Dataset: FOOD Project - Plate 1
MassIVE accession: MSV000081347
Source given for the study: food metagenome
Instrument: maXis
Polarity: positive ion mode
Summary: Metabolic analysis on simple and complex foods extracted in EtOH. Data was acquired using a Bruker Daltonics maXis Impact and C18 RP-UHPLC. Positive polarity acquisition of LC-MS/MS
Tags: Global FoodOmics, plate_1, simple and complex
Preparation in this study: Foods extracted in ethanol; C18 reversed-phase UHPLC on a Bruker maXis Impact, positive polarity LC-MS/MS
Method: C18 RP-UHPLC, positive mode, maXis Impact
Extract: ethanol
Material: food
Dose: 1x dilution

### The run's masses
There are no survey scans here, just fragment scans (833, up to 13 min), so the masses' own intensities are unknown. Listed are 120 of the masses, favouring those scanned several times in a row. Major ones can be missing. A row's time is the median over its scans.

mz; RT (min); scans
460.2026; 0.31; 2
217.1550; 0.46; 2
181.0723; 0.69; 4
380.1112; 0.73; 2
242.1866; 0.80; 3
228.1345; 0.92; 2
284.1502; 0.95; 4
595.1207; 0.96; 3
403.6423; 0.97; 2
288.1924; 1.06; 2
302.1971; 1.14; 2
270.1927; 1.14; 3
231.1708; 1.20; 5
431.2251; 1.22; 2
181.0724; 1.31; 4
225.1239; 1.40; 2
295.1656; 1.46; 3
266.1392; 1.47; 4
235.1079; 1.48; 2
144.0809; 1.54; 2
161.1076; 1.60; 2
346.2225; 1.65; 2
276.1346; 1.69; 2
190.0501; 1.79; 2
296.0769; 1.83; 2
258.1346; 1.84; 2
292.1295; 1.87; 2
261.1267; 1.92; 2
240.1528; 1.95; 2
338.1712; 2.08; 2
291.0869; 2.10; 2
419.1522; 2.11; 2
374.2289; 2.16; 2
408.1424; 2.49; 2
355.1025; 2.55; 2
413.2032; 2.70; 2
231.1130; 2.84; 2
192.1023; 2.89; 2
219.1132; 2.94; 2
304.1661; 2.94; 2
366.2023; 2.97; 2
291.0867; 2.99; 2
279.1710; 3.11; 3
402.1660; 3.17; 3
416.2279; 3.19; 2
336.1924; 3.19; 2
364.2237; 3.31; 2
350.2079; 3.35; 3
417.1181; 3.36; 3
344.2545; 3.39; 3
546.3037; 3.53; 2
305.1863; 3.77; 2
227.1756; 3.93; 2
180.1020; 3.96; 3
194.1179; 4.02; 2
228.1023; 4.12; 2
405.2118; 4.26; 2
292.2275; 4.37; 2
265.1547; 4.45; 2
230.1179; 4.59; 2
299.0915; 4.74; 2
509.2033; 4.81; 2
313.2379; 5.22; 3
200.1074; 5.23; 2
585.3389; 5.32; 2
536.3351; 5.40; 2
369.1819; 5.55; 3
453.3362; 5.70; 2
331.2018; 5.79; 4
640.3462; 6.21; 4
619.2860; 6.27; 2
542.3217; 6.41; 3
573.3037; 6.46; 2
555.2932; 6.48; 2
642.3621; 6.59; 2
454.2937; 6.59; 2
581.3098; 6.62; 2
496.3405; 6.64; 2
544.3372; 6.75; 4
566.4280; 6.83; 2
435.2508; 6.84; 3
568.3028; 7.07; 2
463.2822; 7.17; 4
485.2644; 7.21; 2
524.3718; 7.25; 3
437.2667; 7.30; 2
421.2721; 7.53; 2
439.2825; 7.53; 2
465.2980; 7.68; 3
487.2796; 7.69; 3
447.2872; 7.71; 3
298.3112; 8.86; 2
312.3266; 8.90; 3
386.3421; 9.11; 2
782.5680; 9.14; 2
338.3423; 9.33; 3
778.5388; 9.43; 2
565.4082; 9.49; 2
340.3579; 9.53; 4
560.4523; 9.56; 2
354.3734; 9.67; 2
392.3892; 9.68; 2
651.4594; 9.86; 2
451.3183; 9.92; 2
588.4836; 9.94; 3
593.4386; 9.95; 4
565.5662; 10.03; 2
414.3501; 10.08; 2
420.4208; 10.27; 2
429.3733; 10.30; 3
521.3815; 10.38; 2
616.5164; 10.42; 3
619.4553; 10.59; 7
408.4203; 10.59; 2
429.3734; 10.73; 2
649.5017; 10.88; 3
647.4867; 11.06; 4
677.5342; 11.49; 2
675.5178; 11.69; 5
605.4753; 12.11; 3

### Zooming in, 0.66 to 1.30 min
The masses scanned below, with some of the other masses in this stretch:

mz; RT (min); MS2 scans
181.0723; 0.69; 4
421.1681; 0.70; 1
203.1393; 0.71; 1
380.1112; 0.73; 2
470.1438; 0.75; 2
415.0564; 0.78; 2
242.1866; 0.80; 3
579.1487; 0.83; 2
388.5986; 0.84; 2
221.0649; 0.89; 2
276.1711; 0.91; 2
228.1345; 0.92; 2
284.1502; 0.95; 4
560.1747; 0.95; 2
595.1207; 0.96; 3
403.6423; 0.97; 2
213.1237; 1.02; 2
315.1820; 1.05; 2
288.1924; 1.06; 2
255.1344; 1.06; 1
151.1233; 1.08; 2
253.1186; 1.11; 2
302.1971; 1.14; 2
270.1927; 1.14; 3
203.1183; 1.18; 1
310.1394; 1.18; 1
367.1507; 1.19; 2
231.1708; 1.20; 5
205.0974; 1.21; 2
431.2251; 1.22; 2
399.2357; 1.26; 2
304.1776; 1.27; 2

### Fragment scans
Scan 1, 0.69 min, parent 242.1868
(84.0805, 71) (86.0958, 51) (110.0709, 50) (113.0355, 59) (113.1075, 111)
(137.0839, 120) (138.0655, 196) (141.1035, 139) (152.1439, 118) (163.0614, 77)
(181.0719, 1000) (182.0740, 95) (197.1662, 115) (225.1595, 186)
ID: Tentative composition C12H24N3O2+. Much of the strong signal is not assigned to this ion.

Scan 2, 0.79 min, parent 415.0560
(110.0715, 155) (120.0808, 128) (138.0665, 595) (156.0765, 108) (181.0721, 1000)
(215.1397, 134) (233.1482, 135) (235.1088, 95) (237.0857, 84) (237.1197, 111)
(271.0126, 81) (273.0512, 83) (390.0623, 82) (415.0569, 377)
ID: Low-mass fragments fit 156.0765 C6H10N3O2+, 138.0665 C6H8N3O+, 120.0808 C8H10N+, 110.0715 C5H8N3+. Commonly read as 110.0715 (histidine immonium), though other structures fit.

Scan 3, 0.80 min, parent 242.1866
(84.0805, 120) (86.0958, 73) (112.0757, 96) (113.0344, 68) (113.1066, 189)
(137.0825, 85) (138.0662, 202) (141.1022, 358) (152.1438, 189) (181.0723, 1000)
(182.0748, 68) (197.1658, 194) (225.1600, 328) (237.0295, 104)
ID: Tentative composition C12H24N3O2+. (p = 0.55).
Peak formulas, by exact mass:
84.0805 C5H10N+
86.0958 C5H12N+
112.0757 C6H10NO+
113.0344 C4H5N2O2+
113.1066 C6H13N2+
141.1022 C7H13N2O+
152.1438 C10H18N+
197.1658 C11H21N2O+
225.1600 C12H21N2O2+
Candidates for C12H23N3O2 [M+H]+, with the chance of each:
3-(4-aminobutyl)-6-(2-methylpropyl)piperazine-2,5-dione, CC(C)CC1NC(=O)C(CCCCN)NC1=O, p=0.14
3-(4-aminobutyl)-6-[(2S)-butan-2-yl]piperazine-2,5-dione, CCC(C)C1NC(=O)C(CCCCN)NC1=O (in silico), p=0.09
other, p=0.77

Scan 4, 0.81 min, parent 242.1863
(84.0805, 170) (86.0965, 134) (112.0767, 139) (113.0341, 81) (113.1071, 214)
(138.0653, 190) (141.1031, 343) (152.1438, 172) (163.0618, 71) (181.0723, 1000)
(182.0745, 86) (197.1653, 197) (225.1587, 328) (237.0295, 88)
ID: Tentative composition C12H24N3O2+.

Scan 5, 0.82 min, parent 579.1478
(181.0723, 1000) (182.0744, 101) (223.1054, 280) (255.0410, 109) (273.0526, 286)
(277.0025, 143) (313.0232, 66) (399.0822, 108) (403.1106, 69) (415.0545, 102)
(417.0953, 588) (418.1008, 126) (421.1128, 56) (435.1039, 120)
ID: Mass differences fit C6H10O5 to 417.0953, C12H20O10 to 255.0410.

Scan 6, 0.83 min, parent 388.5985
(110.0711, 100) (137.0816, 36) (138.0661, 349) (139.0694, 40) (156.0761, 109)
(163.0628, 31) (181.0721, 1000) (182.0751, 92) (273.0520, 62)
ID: Low-mass fragments fit 138.0661 C6H8N3O+, 110.0711 C5H8N3+.

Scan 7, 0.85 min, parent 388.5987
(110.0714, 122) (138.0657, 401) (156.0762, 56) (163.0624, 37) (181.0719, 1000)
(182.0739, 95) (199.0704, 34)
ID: Low-mass fragments fit 138.0657 C6H8N3O+, 110.0714 C5H8N3+.

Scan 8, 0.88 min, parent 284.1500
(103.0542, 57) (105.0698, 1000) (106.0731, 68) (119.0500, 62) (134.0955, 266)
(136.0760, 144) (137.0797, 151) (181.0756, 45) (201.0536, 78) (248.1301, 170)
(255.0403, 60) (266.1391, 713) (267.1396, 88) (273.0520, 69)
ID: C14H22NO5+; most likely C14H21NO5 as [M+H]+. No structure assigned. A better scan would help confirm this. (p = 0.92).
Peak formulas, by exact mass:
103.0542 C8H7+
105.0698 C8H9+
119.0500 C8H7O+
136.0760 C8H10NO+
266.1391 C14H20NO4+

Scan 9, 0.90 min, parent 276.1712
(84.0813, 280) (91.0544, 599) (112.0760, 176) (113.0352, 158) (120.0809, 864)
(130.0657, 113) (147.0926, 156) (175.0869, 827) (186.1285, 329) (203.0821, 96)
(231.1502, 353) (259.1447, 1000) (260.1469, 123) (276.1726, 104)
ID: Composition C15H22N3O2+; not identified further. (p = 1.00). Class: Carboxylic acids and derivatives.
Peak formulas, by exact mass:
84.0813 C5H10N+
91.0544 C7H7+
112.0760 C6H10NO+
113.0352 C4H5N2O2+
120.0809 C8H10N+
130.0657 C9H8N+
147.0926 C9H11N2+
175.0869 C10H11N2O+
186.1285 C13H16N+
203.0821 C11H11N2O2+
231.1502 C14H19N2O+
259.1447 C15H19N2O2+
276.1726 C15H22N3O2+ precursor
Candidates for C15H21N3O2 [M+H]+, with the chance of each:
3-(4-aminobutyl)-6-benzylpiperazine-2,5-dione, NCCCCC1NC(=O)C(Cc2ccccc2)NC1=O, p=0.41
other, p=0.59

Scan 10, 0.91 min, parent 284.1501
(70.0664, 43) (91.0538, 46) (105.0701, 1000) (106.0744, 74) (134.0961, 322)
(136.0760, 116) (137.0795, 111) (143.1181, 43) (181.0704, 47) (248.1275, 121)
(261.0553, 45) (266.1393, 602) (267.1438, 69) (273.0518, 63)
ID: C14H22NO5+; most likely C14H21NO5 as [M+H]+. No structure assigned. (p = 0.96).
Peak formulas, by exact mass:
91.0538 C7H7+
105.0701 C8H9+
134.0961 C9H12N+
136.0760 C8H10NO+
248.1275 C14H18NO3+
266.1393 C14H20NO4+

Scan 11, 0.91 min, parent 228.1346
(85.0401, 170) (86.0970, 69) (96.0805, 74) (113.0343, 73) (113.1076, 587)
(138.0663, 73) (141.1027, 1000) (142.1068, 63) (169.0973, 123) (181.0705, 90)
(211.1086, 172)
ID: C10H18N3O3+; most likely C10H17N3O3 as [M+H]+. No structure assigned. (p = 0.96). Class: Carboxylic acids and derivatives.
Peak formulas, by exact mass:
85.0401 C3H5N2O+
86.0970 C5H12N+
96.0805 C6H10N+
113.0343 C4H5N2O2+
113.1076 C6H13N2+
138.0663 C6H8N3O+
141.1027 C7H13N2O+
169.0973 C8H13N2O2+
211.1086 C10H15N2O3+
Candidates for C10H17N3O3 [M+H]+, with the chance of each:
Cordycedipeptide A, CCC(C)C1NC(=O)C(CC(N)=O)NC1=O, p=0.38
CC(C)CC1NC(=O)C(CC(N)=O)NC1=O, p=0.18
other, p=0.44

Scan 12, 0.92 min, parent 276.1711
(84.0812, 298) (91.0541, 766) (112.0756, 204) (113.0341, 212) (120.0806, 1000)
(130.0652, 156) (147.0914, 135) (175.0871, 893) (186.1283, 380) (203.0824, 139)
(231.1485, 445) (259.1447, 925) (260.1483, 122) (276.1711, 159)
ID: Composition C15H22N3O2+; not identified further. (p = 1.00).
Peak formulas, by exact mass:
84.0812 C5H10N+
91.0541 C7H7+
112.0756 C6H10NO+
113.0341 C4H5N2O2+
120.0806 C8H10N+
130.0652 C9H8N+
147.0914 C9H11N2+
175.0871 C10H11N2O+
186.1283 C13H16N+
203.0824 C11H11N2O2+
231.1485 C14H19N2O+
259.1447 C15H19N2O2+
276.1711 C15H22N3O2+ precursor
Candidates for C15H21N3O2 [M+H]+, with the chance of each:
3-(4-aminobutyl)-6-benzylpiperazine-2,5-dione, NCCCCC1NC(=O)C(Cc2ccccc2)NC1=O, p=0.41
other, p=0.59

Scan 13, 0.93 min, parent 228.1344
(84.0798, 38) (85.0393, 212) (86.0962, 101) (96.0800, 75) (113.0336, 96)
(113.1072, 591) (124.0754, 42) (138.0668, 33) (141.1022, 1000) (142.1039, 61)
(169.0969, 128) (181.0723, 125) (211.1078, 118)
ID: C10H18N3O3+; most likely C10H17N3O3 as [M+H]+. No structure assigned. (p = 0.97). Class: Carboxylic acids and derivatives.
Peak formulas, by exact mass:
85.0393 C3H5N2O+
86.0962 C5H12N+
96.0800 C6H10N+
113.1072 C6H13N2+
124.0754 C7H10NO+
141.1022 C7H13N2O+
169.0969 C8H13N2O2+
211.1078 C10H15N2O3+
Candidates for C10H17N3O3 [M+H]+, with the chance of each:
Cordycedipeptide A, CCC(C)C1NC(=O)C(CC(N)=O)NC1=O, p=0.38
CC(C)CC1NC(=O)C(CC(N)=O)NC1=O, p=0.18
other, p=0.44

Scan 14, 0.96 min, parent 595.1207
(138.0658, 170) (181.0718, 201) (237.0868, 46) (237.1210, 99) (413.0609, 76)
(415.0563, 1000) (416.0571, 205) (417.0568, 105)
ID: Mass differences fit C6H12O6 to 415.0563. Low-mass fragments fit 138.0658 C6H8N3O+.

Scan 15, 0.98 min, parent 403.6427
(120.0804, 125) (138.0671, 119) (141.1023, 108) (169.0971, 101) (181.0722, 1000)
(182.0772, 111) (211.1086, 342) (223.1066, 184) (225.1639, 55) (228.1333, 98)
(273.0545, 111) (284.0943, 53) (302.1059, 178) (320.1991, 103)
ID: Low-mass fragments fit 169.0971 C8H13N2O2+, 141.1023 C7H13N2O+, 120.0804 C8H10N+.

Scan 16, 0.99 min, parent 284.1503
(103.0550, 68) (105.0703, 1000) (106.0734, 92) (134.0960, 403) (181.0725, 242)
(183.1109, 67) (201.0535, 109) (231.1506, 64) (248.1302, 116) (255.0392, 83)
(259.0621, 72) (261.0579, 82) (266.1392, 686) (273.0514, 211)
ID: C14H22NO5+; most likely C14H21NO5 as [M+H]+. No structure assigned. A better scan would help confirm this. (p = 0.93).
Peak formulas, by exact mass:
103.0550 C8H7+
105.0703 C8H9+
134.0960 C9H12N+
181.0725 C9H11NO3+•
266.1392 C14H20NO4+
Candidates for C14H21NO5 [M+H]+, with the chance of each:
3,4,5,6-tetrahydroxy-2-(2-phenylethylamino)hexanal, O=CC(NCCc1ccccc1)C(O)C(O)C(O)CO, p=0.13
OCC1OC(O)(CNCCc2ccccc2)C(O)C1O (in silico), p=0.05
OC1COC(O)(CNCCc2ccccc2)C(O)C1O (in silico), p=0.05
OCC1(O)OC(CNCCc2ccccc2)C(O)C1O, p=0.03
other, p=0.74

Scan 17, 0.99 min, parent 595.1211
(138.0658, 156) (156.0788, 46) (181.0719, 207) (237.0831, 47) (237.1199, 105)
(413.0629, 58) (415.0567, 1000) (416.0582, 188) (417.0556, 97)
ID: Mass differences fit C6H12O6 to 415.0567. Low-mass fragments fit 138.0658 C6H8N3O+.

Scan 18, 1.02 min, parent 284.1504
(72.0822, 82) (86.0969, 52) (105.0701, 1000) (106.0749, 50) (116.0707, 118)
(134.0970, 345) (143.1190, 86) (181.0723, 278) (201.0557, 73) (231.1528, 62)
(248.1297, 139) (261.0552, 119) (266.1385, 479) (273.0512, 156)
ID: C14H22NO5+; most likely C14H21NO5 as [M+H]+. No structure assigned. A better scan would help confirm this. (p = 0.92).
Peak formulas, by exact mass:
86.0969 C5H12N+
105.0701 C8H9+
116.0707 C5H10NO2+
134.0970 C9H12N+
266.1385 C14H20NO4+
Candidates for C14H21NO5 [M+H]+, with the chance of each:
3,4,5,6-tetrahydroxy-2-(2-phenylethylamino)hexanal, O=CC(NCCc1ccccc1)C(O)C(O)C(O)CO, p=0.13
OCC1OC(O)(CNCCc2ccccc2)C(O)C1O (in silico), p=0.05
OC1COC(O)(CNCCc2ccccc2)C(O)C1O (in silico), p=0.05
OCC1(O)OC(CNCCc2ccccc2)C(O)C1O, p=0.03
other, p=0.74

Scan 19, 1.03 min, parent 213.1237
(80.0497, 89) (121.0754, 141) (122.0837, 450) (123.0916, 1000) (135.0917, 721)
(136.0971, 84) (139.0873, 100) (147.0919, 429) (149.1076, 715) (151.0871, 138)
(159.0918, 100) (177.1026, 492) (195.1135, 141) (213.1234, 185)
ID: C10H17N2O3+; most likely C10H16N2O3 as [M+H]+. No structure assigned. (p = 0.99). Class: Diazines.
Peak formulas, by exact mass:
80.0497 C5H6N+
121.0754 C7H9N2+
122.0837 C7H10N2+•
123.0916 C7H11N2+
135.0917 C8H11N2+
139.0873 C7H11N2O+
147.0919 C9H11N2+
149.1076 C9H13N2+
151.0871 C8H11N2O+
159.0918 C10H11N2+
177.1026 C10H13N2O+
195.1135 C10H15N2O2+
213.1234 C10H17N2O3+ precursor
Candidates for C10H16N2O3 [M+H]+, with the chance of each:
4-(5,6-dimethylpyrazin-2-yl)butane-1,2,3-triol, Cc1ncc(CC(O)C(O)CO)nc1C, p=0.13
Cc1cnc(C)c(CC(O)C(O)CO)n1 (in silico), p=0.06
Cc1cnc(CC(O)C(O)CO)c(C)n1 (in silico), p=0.03
other, p=0.78

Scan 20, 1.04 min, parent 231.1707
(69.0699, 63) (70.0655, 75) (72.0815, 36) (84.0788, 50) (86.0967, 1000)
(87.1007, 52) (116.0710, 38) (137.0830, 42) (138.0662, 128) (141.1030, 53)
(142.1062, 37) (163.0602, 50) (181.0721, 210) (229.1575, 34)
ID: Tentatively H-Ile-Val-OH, CCC(C)C(N)C(=O)NC(C(=O)O)C(C)C or a related isomer (C11H22N2O3, [M+H]+). (p = 0.56). Class: Carboxylic acids and derivatives.
Peak formulas, by exact mass:
69.0699 C5H9+
70.0655 C4H8N+
86.0967 C5H12N+
141.1030 C7H13N2O+
Candidates for C11H22N2O3 [M+H]+, with the chance of each:
H-Ile-Val-OH, CCC(C)C(N)C(=O)NC(C(=O)O)C(C)C, p=0.11
Leucylvaline, CC(C)CC(N)C(=O)NC(C(=O)O)C(C)C, p=0.09
other, p=0.80

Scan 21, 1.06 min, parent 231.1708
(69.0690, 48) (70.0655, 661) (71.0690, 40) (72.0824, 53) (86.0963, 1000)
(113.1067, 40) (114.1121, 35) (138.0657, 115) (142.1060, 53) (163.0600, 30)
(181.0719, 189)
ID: Tentatively H-Ile-Val-OH, CCC(C)C(N)C(=O)NC(C(=O)O)C(C)C or a related isomer (C11H22N2O3, [M+H]+). (p = 0.55). Class: Carboxylic acids and derivatives. A better scan would help confirm this.
Peak formulas, by exact mass:
69.0690 C5H9+
70.0655 C4H8N+
86.0963 C5H12N+
113.1067 C6H13N2+
Candidates for C11H22N2O3 [M+H]+, with the chance of each:
H-Ile-Val-OH, CCC(C)C(N)C(=O)NC(C(=O)O)C(C)C, p=0.10
Leucylvaline, CC(C)CC(N)C(=O)NC(C(=O)O)C(C)C, p=0.08
other, p=0.82

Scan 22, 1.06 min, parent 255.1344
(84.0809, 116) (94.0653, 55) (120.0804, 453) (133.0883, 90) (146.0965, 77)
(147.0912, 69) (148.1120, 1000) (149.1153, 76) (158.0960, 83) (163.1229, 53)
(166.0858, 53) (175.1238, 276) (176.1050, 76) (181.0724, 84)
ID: C12H19N2O4+; most likely C12H18N2O4 as [M+H]+. No structure assigned. (p = 0.89).
Peak formulas, by exact mass:
84.0809 C5H10N+
94.0653 C6H8N+
120.0804 C8H10N+
146.0965 C10H12N+
147.0912 C9H11N2+
148.1120 C10H14N+
158.0960 C11H12N+
163.1229 C10H15N2+
166.0858 C9H12NO2+
175.1238 C11H15N2+

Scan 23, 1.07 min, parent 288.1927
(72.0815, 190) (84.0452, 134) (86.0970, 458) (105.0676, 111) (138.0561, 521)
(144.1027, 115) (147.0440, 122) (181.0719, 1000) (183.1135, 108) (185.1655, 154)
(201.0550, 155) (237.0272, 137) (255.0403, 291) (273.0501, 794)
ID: Low-mass fragments fit 86.0970 C5H12N+. Commonly read as 86.0970 (leucine or isoleucine immonium), though other structures fit.

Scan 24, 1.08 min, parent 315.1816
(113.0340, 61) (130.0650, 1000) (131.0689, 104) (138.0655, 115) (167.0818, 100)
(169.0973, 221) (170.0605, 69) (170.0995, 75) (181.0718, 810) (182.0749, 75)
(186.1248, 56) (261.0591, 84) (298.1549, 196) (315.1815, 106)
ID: C17H23N4O2+; most likely C17H22N4O2 as [M+H]+. No structure assigned. (p = 0.77).
Peak formulas, by exact mass:
113.0340 C4H5N2O2+
130.0650 C9H8N+
138.0655 C6H8N3O+
167.0818 C8H11N2O2+
169.0973 C8H13N2O2+
170.0605 C11H8NO+
181.0718 C7H9N4O2+
186.1248 C8H16N3O2+
298.1549 C17H20N3O2+
315.1815 C17H23N4O2+ precursor

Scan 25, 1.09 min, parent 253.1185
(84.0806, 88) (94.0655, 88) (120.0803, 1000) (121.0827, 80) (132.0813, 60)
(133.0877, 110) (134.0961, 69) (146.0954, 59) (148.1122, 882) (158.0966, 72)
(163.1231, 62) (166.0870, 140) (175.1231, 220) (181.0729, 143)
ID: Tentative composition C12H17N2O4+. (p = 0.59).
Peak formulas, by exact mass:
84.0806 C5H10N+
94.0655 C6H8N+
120.0803 C8H10N+
132.0813 C9H10N+
134.0961 C9H12N+
148.1122 C10H14N+
158.0966 C11H12N+
163.1231 C10H15N2+
166.0870 C9H12NO2+
175.1231 C11H15N2+
181.0729 C9H11NO3+•

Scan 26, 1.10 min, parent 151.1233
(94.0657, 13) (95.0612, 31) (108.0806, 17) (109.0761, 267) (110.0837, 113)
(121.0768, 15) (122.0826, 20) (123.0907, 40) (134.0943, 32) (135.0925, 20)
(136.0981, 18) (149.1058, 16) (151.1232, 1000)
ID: Composition C9H15N2+; not identified further. (p = 0.99).
Peak formulas, by exact mass:
94.0657 C6H8N+
95.0612 C5H7N2+
108.0806 C7H10N+
109.0761 C6H9N2+
121.0768 C7H9N2+
135.0925 C8H11N2+
151.1232 C9H15N2+ precursor

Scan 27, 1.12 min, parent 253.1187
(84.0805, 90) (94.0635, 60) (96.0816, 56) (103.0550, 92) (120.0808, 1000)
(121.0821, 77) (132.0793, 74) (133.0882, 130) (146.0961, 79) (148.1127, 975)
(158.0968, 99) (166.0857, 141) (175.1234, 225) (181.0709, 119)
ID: Tentatively Ser-phe, NC(CO)C(=O)NC(Cc1ccccc1)C(=O)O or a related isomer (C12H16N2O4, [M+H]+). (p = 0.64). Class: Carboxylic acids and derivatives.
Peak formulas, by exact mass:
84.0805 C5H10N+
96.0816 C6H10N+
103.0550 C8H7+
120.0808 C8H10N+
133.0882 C9H11N+•
146.0961 C10H12N+
148.1127 C10H14N+
158.0968 C11H12N+
166.0857 C9H12NO2+
175.1234 C11H15N2+
Candidates for C12H16N2O4 [M+H]+, with the chance of each:
Ser-phe, NC(CO)C(=O)NC(Cc1ccccc1)C(=O)O, p=0.38
H-Phe-Ser-OH, NC(Cc1ccccc1)C(=O)NC(CO)C(=O)O, p=0.03
other, p=0.59

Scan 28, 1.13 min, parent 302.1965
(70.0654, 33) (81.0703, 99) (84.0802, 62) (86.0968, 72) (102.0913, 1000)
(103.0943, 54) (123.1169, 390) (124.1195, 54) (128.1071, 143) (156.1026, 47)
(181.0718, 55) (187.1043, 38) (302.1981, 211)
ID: Tentatively CC1(C)CC(OC(=O)CCC(=O)O)CC(C)(C)N1CCO (C15H27NO5, [M+H]+). (p = 0.64).
Peak formulas, by exact mass:
81.0703 C6H9+
84.0802 C5H10N+
86.0968 C5H12N+
102.0913 C5H12NO+
123.1169 C9H15+
128.1071 C7H14NO+
156.1026 C8H14NO2+
302.1981 C15H28NO5+ precursor
Candidates for C15H27NO5 [M+H]+, with the chance of each:
CC1(C)CC(OC(=O)CCC(=O)O)CC(C)(C)N1CCO, p=0.64
CC1(C)CC(O)CC(C)(C)N1CCOC(=O)CCC(=O)O, p=0.05
CCON1C(C)(C)CC(OC(=O)CCC(=O)O)CC1(C)C, p=0.04
CC(O)N1C(C)(C)CC(OC(=O)CCC(=O)O)CC1(C)C, p=0.03
other, p=0.24

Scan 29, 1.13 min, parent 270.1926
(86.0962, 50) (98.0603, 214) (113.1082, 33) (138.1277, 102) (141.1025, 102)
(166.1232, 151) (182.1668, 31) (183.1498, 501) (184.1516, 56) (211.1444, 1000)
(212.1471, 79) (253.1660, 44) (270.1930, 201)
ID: Tentatively cyclo(L-Leu-Arg), CC(C)CC1NC(=O)C(CCCNC(=N)N)NC1=O or a related isomer (C12H23N5O2, [M+H]+). (p = 0.52). Class: Carboxylic acids and derivatives.
Peak formulas, by exact mass:
86.0962 C5H12N+
98.0603 C5H8NO+
138.1277 C9H16N+
141.1025 C7H13N2O+
166.1232 C10H16NO+
183.1498 C10H19N2O+
211.1444 C11H19N2O2+
253.1660 C12H21N4O2+
270.1930 C12H24N5O2+ precursor
Candidates for C12H23N5O2 [M+H]+, with the chance of each:
cyclo(L-Leu-Arg), CC(C)CC1NC(=O)C(CCCNC(=N)N)NC1=O, p=0.38
CCC(C)C1NC(=O)C(CCCNC(=N)N)NC1=O (in silico), p=0.07
other, p=0.55

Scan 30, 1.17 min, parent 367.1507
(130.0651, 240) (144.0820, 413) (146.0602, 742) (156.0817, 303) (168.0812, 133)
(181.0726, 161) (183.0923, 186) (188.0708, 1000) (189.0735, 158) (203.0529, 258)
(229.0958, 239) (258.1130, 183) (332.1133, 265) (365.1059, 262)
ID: Tentatively 1-beta-D-Glucopyranosyl-L-tryptophan, NC(Cc1cn(C2OC(CO)C(O)C(O)C2O)c2ccccc12)C(=O)O (C17H22N2O7, [M+H]+). (p = 0.60). Class: Nucleoside and nucleotide analogues.
Peak formulas, by exact mass:
130.0651 C9H8N+
146.0602 C9H8NO+
156.0817 C11H10N+
168.0812 C12H10N+
181.0726 C9H11NO3+•
183.0923 C12H11N2+
188.0708 C11H10NO2+
258.1130 C15H16NO3+
332.1133 C17H18NO6+
Candidates for C17H22N2O7 [M+H]+, with the chance of each:
1-beta-D-Glucopyranosyl-L-tryptophan, NC(Cc1cn(C2OC(CO)C(O)C(O)C2O)c2ccccc12)C(=O)O, p=0.60
Tryptophan 2-C-mannoside, NC(Cc1c(C2OC(CO)C(O)C(O)C2O)[nH]c2ccccc12)C(=O)O, p=0.09
other, p=0.31

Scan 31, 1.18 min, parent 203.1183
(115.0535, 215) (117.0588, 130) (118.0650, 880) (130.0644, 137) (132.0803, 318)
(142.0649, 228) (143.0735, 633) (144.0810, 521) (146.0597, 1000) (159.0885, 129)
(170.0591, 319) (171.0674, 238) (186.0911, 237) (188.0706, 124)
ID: Composition C12H15N2O+; not identified further. (p = 0.99). Class: Indoles and derivatives.
Peak formulas, by exact mass:
115.0535 C9H7+
118.0650 C8H8N+
130.0644 C9H8N+
132.0803 C9H10N+
142.0649 C10H8N+
143.0735 C10H9N+•
144.0810 C10H10N+
146.0597 C9H8NO+
171.0674 C11H9NO+•
186.0911 C12H12NO+

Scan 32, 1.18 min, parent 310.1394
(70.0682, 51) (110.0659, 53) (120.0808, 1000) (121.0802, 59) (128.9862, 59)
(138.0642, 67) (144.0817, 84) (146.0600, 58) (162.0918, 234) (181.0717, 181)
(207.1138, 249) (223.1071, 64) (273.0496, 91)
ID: [M+H]+ of C14H19N3O5; probably Ser-Phe-Gly, NC(CO)C(=O)NC(Cc1ccccc1)C(=O)NCC(=O)O or a near isomer. (p = 0.72). Class: Polypeptides.
Peak formulas, by exact mass:
120.0808 C8H10N+
144.0817 C10H10N+
146.0600 C9H8NO+
162.0918 C10H12NO+
207.1138 C11H15N2O2+
223.1071 C11H15N2O3+

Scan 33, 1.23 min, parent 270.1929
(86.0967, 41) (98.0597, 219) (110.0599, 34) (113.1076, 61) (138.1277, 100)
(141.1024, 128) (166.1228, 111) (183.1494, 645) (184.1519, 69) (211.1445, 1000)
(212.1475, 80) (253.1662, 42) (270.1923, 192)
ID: Tentatively cyclo(L-Leu-Arg), CC(C)CC1NC(=O)C(CCCNC(=N)N)NC1=O or a related isomer (C12H23N5O2, [M+H]+). (p = 0.52). Class: Carboxylic acids and derivatives.
Peak formulas, by exact mass:
86.0967 C5H12N+
98.0597 C5H8NO+
113.1076 C6H13N2+
138.1277 C9H16N+
141.1024 C7H13N2O+
166.1228 C10H16NO+
183.1494 C10H19N2O+
211.1445 C11H19N2O2+
253.1662 C12H21N4O2+
270.1923 C12H24N5O2+ precursor
Candidates for C12H23N5O2 [M+H]+, with the chance of each:
cyclo(L-Leu-Arg), CC(C)CC1NC(=O)C(CCCNC(=N)N)NC1=O, p=0.38
CCC(C)C1NC(=O)C(CCCNC(=N)N)NC1=O (in silico), p=0.07
other, p=0.55

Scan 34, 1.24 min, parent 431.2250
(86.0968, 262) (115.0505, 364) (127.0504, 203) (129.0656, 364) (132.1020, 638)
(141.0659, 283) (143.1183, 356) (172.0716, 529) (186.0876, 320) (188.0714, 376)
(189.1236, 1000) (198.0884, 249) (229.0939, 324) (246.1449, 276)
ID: C17H31N6O7+; most likely C17H30N6O7 as [M+H]+. No structure assigned. (p = 0.96). Class: Polypeptides.
Peak formulas, by exact mass:
86.0968 C5H12N+
115.0505 C4H7N2O2+
127.0504 C5H7N2O2+
129.0656 C5H9N2O2+
132.1020 C6H14NO2+
141.0659 C6H9N2O2+
143.1183 C7H15N2O+
172.0716 C6H10N3O3+
186.0876 C7H12N3O3+
188.0714 C11H10NO2+
189.1236 C8H17N2O3+
198.0884 C8H12N3O3+
229.0939 C8H13N4O4+
246.1449 C10H20N3O4+
Candidates for C17H30N6O7 [M+H]+, with the chance of each:
CC(C)CC(NC(=O)CNC(=O)CNC(=O)CNC(=O)CNC(=O)C(C)N)C(=O)O (in silico), p=0.15
other, p=0.85

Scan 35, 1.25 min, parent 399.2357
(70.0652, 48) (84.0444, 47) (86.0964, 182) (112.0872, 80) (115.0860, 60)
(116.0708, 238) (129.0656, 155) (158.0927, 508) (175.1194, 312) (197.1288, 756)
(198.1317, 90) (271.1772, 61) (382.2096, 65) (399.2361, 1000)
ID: [M+H]+ of C17H30N6O5: Pyroglutamylisoleucylarginine, CCC(C)C(NC(=O)C1CCC(=O)N1)C(=O)NC(CCCN=C(N)N)C(=O)O, or an isomer much like it. (p = 0.92). Class: Polypeptides.
Peak formulas, by exact mass:
70.0652 C4H8N+
84.0444 C4H6NO+
86.0964 C5H12N+
112.0872 C5H10N3+
115.0860 C5H11N2O+
116.0708 C5H10NO2+
129.0656 C5H9N2O2+
158.0927 C6H12N3O2+
175.1194 C6H15N4O2+
197.1288 C10H17N2O2+
271.1772 C12H23N4O3+
382.2096 C17H28N5O5+
399.2361 C17H31N6O5+ precursor

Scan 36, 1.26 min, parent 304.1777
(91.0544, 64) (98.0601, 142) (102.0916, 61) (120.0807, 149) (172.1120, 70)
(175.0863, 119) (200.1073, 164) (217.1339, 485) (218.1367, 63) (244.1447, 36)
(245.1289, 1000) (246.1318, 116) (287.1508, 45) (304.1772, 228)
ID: Tentatively N=C(N)NCCCC1NC(=O)C(Cc2ccccc2)NC1=O or a related isomer (C15H21N5O2, [M+H]+). (p = 0.53).
Peak formulas, by exact mass:
91.0544 C7H7+
98.0601 C5H8NO+
102.0916 C5H12NO+
120.0807 C8H10N+
172.1120 C12H14N+
175.0863 C10H11N2O+
200.1073 C13H14NO+
217.1339 C13H17N2O+
245.1289 C14H17N2O2+
287.1508 C15H19N4O2+
304.1772 C15H22N5O2+ precursor

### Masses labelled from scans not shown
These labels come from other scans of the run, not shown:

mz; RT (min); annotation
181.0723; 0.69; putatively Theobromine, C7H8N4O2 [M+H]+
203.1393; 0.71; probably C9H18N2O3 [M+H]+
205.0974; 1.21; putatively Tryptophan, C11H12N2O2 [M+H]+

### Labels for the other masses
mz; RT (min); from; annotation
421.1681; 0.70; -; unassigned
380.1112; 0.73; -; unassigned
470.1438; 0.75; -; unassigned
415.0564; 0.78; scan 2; unassigned
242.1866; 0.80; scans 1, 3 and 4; tentatively C12H24N3O2+ (the spectrum may be mixed)
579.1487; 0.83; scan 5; unassigned
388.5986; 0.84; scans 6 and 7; unassigned
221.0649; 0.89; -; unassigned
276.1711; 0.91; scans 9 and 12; C15H22N3O2+
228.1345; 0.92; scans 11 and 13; probably C10H17N3O3 [M+H]+
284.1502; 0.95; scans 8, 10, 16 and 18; probably C14H21NO5 [M+H]+
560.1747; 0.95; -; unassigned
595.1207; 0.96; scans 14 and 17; unassigned
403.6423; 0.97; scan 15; unassigned
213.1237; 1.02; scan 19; probably C10H16N2O3 [M+H]+
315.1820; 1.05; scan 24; probably C17H22N4O2 [M+H]+
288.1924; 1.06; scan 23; unassigned
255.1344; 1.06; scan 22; probably C12H18N2O4 [M+H]+
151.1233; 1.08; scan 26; C9H15N2+
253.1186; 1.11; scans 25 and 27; tentatively Ser-phe or an isomer, C12H16N2O4 [M+H]+
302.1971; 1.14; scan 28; tentatively CC1(C)CC(OC(=O)CCC(=O)O)CC(C)(C)N1CCO, C15H27NO5 [M+H]+, usually a lab contaminant
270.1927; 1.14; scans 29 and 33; tentatively cyclo(L-Leu-Arg) or an isomer, C12H23N5O2 [M+H]+
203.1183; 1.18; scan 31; C12H15N2O+
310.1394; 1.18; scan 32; likely Ser-Phe-Gly or an isomer, C14H19N3O5 [M+H]+
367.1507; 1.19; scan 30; tentatively 1-beta-D-Glucopyranosyl-L-tryptophan, C17H22N2O7 [M+H]+
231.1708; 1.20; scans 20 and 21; tentatively H-Ile-Val-OH or an isomer, C11H22N2O3 [M+H]+
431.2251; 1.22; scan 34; probably C17H30N6O7 [M+H]+
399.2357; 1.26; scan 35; Pyroglutamylisoleucylarginine or an isomer, C17H30N6O5 [M+H]+
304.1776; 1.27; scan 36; tentatively N=C(N)NCCCC1NC(=O)C(Cc2ccccc2)NC1=O or an isomer, C15H21N5O2 [M+H]+